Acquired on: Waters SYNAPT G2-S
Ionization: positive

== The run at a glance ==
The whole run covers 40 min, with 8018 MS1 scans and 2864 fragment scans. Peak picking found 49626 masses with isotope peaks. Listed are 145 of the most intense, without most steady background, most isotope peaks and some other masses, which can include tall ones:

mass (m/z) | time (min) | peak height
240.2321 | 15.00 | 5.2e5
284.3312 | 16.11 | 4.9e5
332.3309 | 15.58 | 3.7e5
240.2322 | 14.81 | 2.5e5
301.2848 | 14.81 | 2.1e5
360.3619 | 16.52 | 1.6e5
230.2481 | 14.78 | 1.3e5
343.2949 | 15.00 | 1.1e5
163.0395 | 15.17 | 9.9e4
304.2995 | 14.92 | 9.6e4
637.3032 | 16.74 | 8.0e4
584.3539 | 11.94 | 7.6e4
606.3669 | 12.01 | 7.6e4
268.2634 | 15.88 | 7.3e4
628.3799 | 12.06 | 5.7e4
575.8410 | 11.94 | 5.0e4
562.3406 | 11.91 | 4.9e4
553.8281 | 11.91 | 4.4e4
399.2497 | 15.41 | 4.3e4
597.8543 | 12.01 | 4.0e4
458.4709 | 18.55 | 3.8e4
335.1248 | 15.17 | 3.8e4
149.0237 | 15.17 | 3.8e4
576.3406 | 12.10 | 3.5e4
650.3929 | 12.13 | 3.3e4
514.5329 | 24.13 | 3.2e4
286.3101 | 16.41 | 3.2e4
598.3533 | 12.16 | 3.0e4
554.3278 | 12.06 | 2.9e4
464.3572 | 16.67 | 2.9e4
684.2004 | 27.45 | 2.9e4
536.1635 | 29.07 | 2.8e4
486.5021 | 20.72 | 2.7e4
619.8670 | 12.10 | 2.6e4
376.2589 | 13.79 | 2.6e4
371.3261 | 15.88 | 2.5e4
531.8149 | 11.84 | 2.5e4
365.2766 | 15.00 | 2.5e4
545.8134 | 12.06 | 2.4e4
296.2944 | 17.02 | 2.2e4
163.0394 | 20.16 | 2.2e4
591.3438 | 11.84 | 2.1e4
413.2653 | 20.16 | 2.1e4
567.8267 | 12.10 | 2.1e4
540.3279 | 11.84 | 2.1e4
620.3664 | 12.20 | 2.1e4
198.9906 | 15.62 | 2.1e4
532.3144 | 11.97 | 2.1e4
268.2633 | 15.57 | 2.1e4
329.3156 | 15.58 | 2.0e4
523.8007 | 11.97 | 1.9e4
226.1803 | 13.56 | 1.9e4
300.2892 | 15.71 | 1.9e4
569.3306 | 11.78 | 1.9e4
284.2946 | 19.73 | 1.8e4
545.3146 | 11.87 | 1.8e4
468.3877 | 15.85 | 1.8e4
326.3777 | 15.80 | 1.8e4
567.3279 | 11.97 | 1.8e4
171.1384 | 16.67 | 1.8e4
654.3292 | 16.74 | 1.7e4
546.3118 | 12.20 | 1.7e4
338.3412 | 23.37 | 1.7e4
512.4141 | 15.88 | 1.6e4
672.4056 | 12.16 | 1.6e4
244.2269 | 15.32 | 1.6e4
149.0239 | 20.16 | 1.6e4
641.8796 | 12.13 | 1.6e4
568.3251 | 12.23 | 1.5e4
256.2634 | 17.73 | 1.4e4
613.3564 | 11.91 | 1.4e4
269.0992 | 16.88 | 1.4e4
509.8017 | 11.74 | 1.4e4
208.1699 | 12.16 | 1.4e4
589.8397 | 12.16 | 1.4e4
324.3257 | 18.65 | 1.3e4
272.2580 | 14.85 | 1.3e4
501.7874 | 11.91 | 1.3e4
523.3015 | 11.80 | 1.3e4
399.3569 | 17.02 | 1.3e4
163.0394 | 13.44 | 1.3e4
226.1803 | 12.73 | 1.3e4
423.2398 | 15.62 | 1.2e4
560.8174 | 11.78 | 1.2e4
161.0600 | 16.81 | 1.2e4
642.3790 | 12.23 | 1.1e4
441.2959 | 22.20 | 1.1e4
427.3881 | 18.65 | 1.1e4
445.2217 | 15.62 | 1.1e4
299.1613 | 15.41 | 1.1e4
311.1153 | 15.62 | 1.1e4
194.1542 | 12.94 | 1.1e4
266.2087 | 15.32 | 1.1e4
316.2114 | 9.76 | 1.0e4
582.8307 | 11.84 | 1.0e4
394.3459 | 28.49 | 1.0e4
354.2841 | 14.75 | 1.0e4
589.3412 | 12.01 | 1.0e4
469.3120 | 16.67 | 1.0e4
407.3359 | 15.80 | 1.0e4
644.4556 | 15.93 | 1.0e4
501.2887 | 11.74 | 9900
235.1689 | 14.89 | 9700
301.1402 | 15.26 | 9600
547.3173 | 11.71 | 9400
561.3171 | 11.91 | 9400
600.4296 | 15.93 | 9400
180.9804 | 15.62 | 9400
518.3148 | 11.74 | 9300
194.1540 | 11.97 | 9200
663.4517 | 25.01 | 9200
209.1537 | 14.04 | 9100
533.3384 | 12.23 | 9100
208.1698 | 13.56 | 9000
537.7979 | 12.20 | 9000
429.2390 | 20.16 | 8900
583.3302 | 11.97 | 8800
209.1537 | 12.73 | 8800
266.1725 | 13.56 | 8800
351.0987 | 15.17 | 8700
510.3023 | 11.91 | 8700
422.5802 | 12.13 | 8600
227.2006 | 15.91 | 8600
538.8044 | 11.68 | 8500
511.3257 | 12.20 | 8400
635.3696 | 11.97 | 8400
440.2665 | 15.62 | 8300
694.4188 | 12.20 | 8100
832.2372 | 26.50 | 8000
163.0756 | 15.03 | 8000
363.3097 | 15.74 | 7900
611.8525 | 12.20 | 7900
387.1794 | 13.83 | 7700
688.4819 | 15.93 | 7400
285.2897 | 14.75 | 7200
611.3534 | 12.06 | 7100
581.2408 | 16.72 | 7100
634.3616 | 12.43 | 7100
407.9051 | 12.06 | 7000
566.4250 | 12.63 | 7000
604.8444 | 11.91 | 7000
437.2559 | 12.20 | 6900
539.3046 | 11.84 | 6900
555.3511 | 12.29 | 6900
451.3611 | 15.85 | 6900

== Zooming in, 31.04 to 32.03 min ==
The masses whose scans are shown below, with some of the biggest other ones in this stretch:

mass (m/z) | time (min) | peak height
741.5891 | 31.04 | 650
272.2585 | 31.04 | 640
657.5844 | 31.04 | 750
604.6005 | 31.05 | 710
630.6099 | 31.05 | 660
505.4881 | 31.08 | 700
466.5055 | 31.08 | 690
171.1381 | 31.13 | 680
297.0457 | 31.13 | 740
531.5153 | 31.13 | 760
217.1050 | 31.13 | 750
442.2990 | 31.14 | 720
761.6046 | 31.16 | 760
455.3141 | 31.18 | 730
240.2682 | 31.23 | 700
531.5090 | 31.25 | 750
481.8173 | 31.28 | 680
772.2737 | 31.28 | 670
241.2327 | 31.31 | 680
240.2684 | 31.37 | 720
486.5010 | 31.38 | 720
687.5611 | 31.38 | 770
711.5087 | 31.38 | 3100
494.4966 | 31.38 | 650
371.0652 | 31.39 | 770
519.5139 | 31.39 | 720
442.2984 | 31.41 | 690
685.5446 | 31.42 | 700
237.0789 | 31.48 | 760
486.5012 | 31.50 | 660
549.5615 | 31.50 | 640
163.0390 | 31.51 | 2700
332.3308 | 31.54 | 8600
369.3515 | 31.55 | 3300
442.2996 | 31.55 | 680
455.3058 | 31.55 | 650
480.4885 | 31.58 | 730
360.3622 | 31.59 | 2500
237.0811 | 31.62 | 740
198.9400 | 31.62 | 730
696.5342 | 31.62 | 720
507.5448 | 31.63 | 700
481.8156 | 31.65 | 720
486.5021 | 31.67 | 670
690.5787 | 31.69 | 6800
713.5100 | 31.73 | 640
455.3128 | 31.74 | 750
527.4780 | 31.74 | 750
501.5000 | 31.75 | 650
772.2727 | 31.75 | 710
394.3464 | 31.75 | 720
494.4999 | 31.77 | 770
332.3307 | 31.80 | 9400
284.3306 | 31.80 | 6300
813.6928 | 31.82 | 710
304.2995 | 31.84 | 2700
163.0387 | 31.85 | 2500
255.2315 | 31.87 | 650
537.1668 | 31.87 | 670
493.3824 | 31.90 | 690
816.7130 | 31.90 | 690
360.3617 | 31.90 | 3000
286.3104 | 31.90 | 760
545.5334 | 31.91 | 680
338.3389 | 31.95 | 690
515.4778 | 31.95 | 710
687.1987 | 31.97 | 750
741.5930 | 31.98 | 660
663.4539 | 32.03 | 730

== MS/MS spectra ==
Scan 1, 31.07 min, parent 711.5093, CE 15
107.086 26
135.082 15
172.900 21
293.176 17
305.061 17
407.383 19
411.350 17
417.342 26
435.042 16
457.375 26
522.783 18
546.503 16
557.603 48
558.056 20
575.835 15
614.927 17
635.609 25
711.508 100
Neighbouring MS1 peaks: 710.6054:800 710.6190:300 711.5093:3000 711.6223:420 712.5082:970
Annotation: By mass alone: 107.086 C8H11+. Formula: undetermined. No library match.

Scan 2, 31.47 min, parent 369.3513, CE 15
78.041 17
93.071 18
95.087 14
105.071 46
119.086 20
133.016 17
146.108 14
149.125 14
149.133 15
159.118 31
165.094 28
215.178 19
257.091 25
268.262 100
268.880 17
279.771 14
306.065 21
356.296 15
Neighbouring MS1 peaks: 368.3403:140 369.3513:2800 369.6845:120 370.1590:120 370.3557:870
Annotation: By mass alone: 149.133 C11H17+, 95.087 C7H11+, 93.071 C7H9+. Formula: undetermined. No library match.

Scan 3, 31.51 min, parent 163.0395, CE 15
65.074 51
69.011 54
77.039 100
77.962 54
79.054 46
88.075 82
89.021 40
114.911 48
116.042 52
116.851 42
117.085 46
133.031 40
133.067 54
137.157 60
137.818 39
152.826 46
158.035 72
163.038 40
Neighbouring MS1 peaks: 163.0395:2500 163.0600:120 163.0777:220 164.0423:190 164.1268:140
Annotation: Ion formula probably C9H7O3+. This scan alone may not settle the call. Much of the strong signal is not assigned to this ion.

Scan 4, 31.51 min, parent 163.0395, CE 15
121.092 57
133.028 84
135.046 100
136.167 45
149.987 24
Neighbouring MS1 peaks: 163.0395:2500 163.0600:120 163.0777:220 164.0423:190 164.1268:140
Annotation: Ion formula probably C9H7O3+. This scan alone may not settle the call.

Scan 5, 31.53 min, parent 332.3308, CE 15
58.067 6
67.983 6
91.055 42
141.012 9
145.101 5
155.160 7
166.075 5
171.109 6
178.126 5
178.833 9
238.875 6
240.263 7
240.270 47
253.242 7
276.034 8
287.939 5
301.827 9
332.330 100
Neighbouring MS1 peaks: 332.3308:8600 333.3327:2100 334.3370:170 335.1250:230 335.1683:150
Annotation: [M]+ of C23H42N; a weak lead is Benzyl-dimethyl-tetradecylammonium, CCCCCCCCCCCCCC[N+](C)(C)Cc1ccccc1 or something close to it.

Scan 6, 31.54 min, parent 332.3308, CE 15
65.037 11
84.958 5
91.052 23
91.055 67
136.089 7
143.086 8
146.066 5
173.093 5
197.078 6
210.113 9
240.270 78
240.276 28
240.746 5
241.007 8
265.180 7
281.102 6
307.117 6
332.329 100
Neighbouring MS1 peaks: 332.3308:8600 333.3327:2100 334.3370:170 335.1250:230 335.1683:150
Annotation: [M]+ of C23H42N; a weak lead is Benzyl-dimethyl-tetradecylammonium, CCCCCCCCCCCCCC[N+](C)(C)Cc1ccccc1 or something close to it. This scan alone may not settle the call. Confidence 0.58.
Fragment ions:
  65.037 = C5H5+
  91.052 = C7H7+
  91.055 = C7H7+
  240.270 = C16H34N+
  332.329 = precursor

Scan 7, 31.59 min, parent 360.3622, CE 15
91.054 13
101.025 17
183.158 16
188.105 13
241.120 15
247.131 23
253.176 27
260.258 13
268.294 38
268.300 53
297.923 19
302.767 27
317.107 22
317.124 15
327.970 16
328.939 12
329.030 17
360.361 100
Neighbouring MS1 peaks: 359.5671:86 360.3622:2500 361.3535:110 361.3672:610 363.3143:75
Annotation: Ion formula probably C25H46N+. Much of the strong signal is not assigned to this ion.

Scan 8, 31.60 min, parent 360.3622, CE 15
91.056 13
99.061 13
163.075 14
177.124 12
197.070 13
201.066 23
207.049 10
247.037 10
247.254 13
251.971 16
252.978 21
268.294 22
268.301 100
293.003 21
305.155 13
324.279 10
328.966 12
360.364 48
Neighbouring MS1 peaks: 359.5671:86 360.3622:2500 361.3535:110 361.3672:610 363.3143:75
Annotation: Ion formula probably C25H46N+. Much of the strong signal is not assigned to this ion.

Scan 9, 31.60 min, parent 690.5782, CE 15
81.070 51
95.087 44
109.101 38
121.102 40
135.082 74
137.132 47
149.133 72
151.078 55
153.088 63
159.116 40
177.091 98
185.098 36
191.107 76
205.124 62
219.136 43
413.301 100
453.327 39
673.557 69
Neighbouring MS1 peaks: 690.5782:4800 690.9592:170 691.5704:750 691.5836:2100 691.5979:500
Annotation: By mass alone: 149.133 C11H17+, 121.102 C9H13+. Formula: undetermined. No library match.

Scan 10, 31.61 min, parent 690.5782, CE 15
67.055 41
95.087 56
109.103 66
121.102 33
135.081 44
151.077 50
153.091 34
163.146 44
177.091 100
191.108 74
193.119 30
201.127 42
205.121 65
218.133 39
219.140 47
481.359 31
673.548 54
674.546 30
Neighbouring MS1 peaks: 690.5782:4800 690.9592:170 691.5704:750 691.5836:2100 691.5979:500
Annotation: Precursor loses NH3 to 673.548. By mass alone: 121.102 C9H13+, 95.087 C7H11+, 67.055 C5H7+. Formula: undetermined. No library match.

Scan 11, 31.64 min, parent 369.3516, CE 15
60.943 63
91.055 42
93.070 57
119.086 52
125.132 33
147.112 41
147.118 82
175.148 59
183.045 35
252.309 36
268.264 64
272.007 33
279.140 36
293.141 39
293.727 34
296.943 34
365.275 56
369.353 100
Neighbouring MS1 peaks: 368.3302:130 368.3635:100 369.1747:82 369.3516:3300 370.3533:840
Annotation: By mass alone: 125.132 C9H17+. Formula: undetermined. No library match.

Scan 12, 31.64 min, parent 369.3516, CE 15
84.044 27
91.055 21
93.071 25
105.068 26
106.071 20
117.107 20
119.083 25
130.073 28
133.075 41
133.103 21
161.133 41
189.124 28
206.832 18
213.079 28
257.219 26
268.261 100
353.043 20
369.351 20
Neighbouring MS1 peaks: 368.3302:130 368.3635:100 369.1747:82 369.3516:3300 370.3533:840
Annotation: Ion formula probably C27H45+. This spectrum alone may not be enough to confirm it. Much of the strong signal is not assigned to this ion.

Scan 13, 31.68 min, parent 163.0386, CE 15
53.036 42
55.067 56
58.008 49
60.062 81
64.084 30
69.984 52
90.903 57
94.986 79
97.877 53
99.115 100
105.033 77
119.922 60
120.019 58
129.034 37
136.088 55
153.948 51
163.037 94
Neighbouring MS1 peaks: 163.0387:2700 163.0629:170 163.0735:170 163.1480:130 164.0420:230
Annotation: Ion formula probably C9H7O3+. This scan alone may not settle the call. Much of the strong signal is not assigned to this ion.

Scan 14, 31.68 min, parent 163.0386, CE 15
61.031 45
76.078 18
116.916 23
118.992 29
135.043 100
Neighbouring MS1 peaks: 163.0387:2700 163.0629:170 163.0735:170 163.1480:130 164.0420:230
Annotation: Ion formula probably C9H7O3+.

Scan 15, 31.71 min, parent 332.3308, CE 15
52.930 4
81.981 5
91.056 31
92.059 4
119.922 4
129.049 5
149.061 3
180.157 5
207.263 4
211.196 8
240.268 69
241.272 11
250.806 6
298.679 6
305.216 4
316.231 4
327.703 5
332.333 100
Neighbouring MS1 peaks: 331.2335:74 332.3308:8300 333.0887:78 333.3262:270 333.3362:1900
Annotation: [M]+ of C23H42N; a weak lead is Benzyl-dimethyl-tetradecylammonium, CCCCCCCCCCCCCC[N+](C)(C)Cc1ccccc1 or something close to it. Confidence 0.62. Class: Benzene and substituted derivatives.
Fragment ions:
  240.268 = C16H34N+
  332.333 = precursor

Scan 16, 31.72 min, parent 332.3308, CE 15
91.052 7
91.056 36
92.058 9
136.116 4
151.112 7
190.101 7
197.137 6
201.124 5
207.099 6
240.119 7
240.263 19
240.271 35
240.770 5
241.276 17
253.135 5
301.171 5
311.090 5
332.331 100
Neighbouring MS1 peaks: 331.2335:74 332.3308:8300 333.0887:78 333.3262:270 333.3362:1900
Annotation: Ion formula probably C23H42N+. This scan alone may not settle the call.

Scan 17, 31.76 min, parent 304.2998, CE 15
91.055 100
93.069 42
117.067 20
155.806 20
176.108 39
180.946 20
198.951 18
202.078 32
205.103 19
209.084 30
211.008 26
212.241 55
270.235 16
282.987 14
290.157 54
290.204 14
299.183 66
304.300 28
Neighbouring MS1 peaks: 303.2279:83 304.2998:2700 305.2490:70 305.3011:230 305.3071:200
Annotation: [M]+ of C21H38N; a weak lead is Benzododecinium, CCCCCCCCCCCC[N+](C)(C)Cc1ccccc1 or something close to it. Much of the strong signal is not assigned to this ion.

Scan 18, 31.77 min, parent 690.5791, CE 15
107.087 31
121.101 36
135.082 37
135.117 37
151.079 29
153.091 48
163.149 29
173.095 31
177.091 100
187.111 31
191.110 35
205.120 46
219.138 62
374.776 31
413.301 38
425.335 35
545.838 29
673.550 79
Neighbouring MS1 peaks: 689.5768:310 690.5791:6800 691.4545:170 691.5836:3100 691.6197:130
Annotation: Precursor loses NH3 to 673.550. By mass alone: 163.149 C12H19+, 135.117 C10H15+, 107.087 C8H11+. Formula: undetermined. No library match.

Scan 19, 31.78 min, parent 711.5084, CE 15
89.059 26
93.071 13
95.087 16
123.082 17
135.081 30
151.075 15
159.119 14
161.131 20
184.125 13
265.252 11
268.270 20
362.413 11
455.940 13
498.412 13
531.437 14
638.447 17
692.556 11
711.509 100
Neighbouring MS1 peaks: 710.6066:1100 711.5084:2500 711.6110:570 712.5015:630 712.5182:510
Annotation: By mass alone: 95.087 C7H11+, 93.071 C7H9+, 89.059 C4H9O2+. Often a marker: 89.059 (polyethylene glycol unit); isomers are possible. Formula: undetermined. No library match.

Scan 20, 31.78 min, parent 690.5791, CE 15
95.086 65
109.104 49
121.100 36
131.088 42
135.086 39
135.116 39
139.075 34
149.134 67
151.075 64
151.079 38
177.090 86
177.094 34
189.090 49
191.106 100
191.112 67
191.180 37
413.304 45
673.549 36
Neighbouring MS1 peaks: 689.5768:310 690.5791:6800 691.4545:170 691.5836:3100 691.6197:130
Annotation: Precursor loses NH3 to 673.549. By mass alone: 95.086 C7H11+. Formula: undetermined. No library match.

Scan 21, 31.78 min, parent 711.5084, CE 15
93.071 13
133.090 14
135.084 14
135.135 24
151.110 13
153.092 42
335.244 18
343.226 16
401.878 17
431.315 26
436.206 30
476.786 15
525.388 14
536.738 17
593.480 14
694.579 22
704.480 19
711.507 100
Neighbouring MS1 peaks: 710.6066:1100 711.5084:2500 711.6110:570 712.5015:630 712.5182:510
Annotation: By mass alone: 93.071 C7H9+. Formula: undetermined. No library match.

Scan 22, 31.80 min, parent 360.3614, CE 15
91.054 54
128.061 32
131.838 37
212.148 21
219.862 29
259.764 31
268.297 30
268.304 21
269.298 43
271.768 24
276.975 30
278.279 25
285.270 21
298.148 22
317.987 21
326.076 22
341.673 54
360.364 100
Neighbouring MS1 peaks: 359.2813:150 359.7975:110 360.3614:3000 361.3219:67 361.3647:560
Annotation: Ion formula probably C25H46N+. This scan alone may not settle the call. Much of the strong signal is not assigned to this ion.

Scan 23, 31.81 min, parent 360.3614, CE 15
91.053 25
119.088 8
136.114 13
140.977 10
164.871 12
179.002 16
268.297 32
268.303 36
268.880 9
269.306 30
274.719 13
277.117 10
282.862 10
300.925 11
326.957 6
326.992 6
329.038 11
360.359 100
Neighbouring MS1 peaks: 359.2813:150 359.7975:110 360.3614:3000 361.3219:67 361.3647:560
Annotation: Ion formula probably C25H46N+.

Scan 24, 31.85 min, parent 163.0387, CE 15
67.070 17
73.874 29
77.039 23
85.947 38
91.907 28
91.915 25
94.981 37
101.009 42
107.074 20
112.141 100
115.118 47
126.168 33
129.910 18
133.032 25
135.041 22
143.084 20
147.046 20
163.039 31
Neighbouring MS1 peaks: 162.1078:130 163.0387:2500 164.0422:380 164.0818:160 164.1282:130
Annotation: Ion formula probably C9H7O3+. This scan alone may not settle the call. Much of the strong signal is not assigned to this ion.

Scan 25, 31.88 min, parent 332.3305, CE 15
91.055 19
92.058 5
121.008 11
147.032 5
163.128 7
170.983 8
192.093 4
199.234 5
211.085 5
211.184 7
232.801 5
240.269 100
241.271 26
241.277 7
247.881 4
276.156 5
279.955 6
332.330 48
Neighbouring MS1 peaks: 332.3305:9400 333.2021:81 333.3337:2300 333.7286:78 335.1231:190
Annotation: [M]+ of C23H42N; a weak lead is Benzyl-dimethyl-tetradecylammonium, CCCCCCCCCCCCCC[N+](C)(C)Cc1ccccc1 or something close to it. Confidence 0.62. Class: Benzene and substituted derivatives.
Fragment ions:
  91.055 = C7H7+
  240.269 = C16H34N+
  332.330 = precursor

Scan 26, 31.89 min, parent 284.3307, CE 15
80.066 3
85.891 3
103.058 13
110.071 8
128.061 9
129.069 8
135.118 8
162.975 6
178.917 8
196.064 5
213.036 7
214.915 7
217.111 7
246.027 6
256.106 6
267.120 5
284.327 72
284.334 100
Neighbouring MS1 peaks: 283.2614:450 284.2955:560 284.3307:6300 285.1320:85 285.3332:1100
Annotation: Formula: undetermined. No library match.

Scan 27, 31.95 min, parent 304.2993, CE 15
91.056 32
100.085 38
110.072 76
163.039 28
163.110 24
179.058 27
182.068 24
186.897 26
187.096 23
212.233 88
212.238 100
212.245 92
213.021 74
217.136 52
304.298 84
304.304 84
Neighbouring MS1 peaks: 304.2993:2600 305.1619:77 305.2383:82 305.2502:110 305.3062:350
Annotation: [M]+ of C21H38N; a weak lead is Benzododecinium, CCCCCCCCCCCC[N+](C)(C)Cc1ccccc1 or something close to it. Much of the strong signal is not assigned to this ion.

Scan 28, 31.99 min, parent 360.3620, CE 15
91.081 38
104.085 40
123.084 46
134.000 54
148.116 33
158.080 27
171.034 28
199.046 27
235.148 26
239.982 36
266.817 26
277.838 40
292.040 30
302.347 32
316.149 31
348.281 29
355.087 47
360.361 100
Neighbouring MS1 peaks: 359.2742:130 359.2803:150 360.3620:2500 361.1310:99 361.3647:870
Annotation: Ion formula probably C25H46N+. This scan alone may not settle the call. Much of the strong signal is not assigned to this ion.

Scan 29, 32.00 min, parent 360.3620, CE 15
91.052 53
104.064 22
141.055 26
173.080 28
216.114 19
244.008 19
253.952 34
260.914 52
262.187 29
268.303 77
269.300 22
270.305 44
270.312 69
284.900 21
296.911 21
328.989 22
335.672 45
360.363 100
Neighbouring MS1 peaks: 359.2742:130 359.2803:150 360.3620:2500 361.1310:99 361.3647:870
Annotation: Ion formula probably C25H46N+. Much of the strong signal is not assigned to this ion.

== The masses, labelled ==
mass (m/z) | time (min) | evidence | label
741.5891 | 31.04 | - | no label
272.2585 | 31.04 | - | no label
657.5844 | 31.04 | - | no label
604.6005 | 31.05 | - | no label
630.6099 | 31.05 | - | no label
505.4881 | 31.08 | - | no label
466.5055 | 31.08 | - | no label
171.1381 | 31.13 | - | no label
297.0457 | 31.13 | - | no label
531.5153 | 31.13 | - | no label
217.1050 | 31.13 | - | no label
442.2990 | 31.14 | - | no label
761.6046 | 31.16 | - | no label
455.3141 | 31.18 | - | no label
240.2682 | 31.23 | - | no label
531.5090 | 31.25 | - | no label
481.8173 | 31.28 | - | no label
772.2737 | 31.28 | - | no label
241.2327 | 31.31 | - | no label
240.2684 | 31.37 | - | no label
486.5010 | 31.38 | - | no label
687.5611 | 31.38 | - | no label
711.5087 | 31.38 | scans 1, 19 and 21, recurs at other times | no label (perhaps background, or a peak's tail)
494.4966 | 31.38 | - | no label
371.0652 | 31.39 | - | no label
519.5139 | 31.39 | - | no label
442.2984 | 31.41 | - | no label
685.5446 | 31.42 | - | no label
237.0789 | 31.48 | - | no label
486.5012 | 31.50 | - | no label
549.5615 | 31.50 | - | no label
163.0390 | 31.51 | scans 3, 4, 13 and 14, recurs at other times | tentatively C9H7O3+ (the spectrum may be mixed) (perhaps background, or a peak's tail)
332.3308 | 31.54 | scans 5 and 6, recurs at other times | tentatively Benzyl-dimethyl-tetradecylammonium or an isomer, C23H42N [M]+, usually a lab contaminant (perhaps background, or a peak's tail)
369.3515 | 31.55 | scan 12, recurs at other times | tentatively C27H45+ (the spectrum may be mixed) (perhaps background, or a peak's tail)
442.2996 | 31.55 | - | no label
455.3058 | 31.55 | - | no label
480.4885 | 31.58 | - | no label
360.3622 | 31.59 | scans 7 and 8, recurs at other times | tentatively C25H46N+ (the spectrum may be mixed) (perhaps background, or a peak's tail)
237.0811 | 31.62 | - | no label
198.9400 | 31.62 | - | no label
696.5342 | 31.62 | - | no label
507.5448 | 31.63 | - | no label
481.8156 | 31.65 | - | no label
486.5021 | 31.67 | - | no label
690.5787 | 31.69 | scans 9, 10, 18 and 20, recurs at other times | no label (perhaps background, or a peak's tail)
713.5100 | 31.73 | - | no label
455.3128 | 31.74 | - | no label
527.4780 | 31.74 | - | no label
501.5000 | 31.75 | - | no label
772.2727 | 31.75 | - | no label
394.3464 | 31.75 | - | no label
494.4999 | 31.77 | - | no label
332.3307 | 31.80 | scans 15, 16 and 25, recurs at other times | tentatively Benzyl-dimethyl-tetradecylammonium or an isomer, C23H42N [M]+, usually a lab contaminant (perhaps background, or a peak's tail)
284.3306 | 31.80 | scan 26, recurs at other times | no label (perhaps background, or a peak's tail)
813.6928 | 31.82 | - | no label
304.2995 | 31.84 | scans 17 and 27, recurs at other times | tentatively Benzododecinium or an isomer, C21H38N [M]+ (the spectrum may be mixed), usually a lab contaminant (perhaps background, or a peak's tail)
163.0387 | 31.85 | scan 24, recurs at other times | tentatively C9H7O3+ (the spectrum may be mixed) (perhaps background, or a peak's tail)
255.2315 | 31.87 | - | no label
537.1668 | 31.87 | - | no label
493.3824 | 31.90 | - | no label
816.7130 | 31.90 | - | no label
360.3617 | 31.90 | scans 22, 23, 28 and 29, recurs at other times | tentatively C25H46N+ (the spectrum may be mixed) (perhaps background, or a peak's tail)
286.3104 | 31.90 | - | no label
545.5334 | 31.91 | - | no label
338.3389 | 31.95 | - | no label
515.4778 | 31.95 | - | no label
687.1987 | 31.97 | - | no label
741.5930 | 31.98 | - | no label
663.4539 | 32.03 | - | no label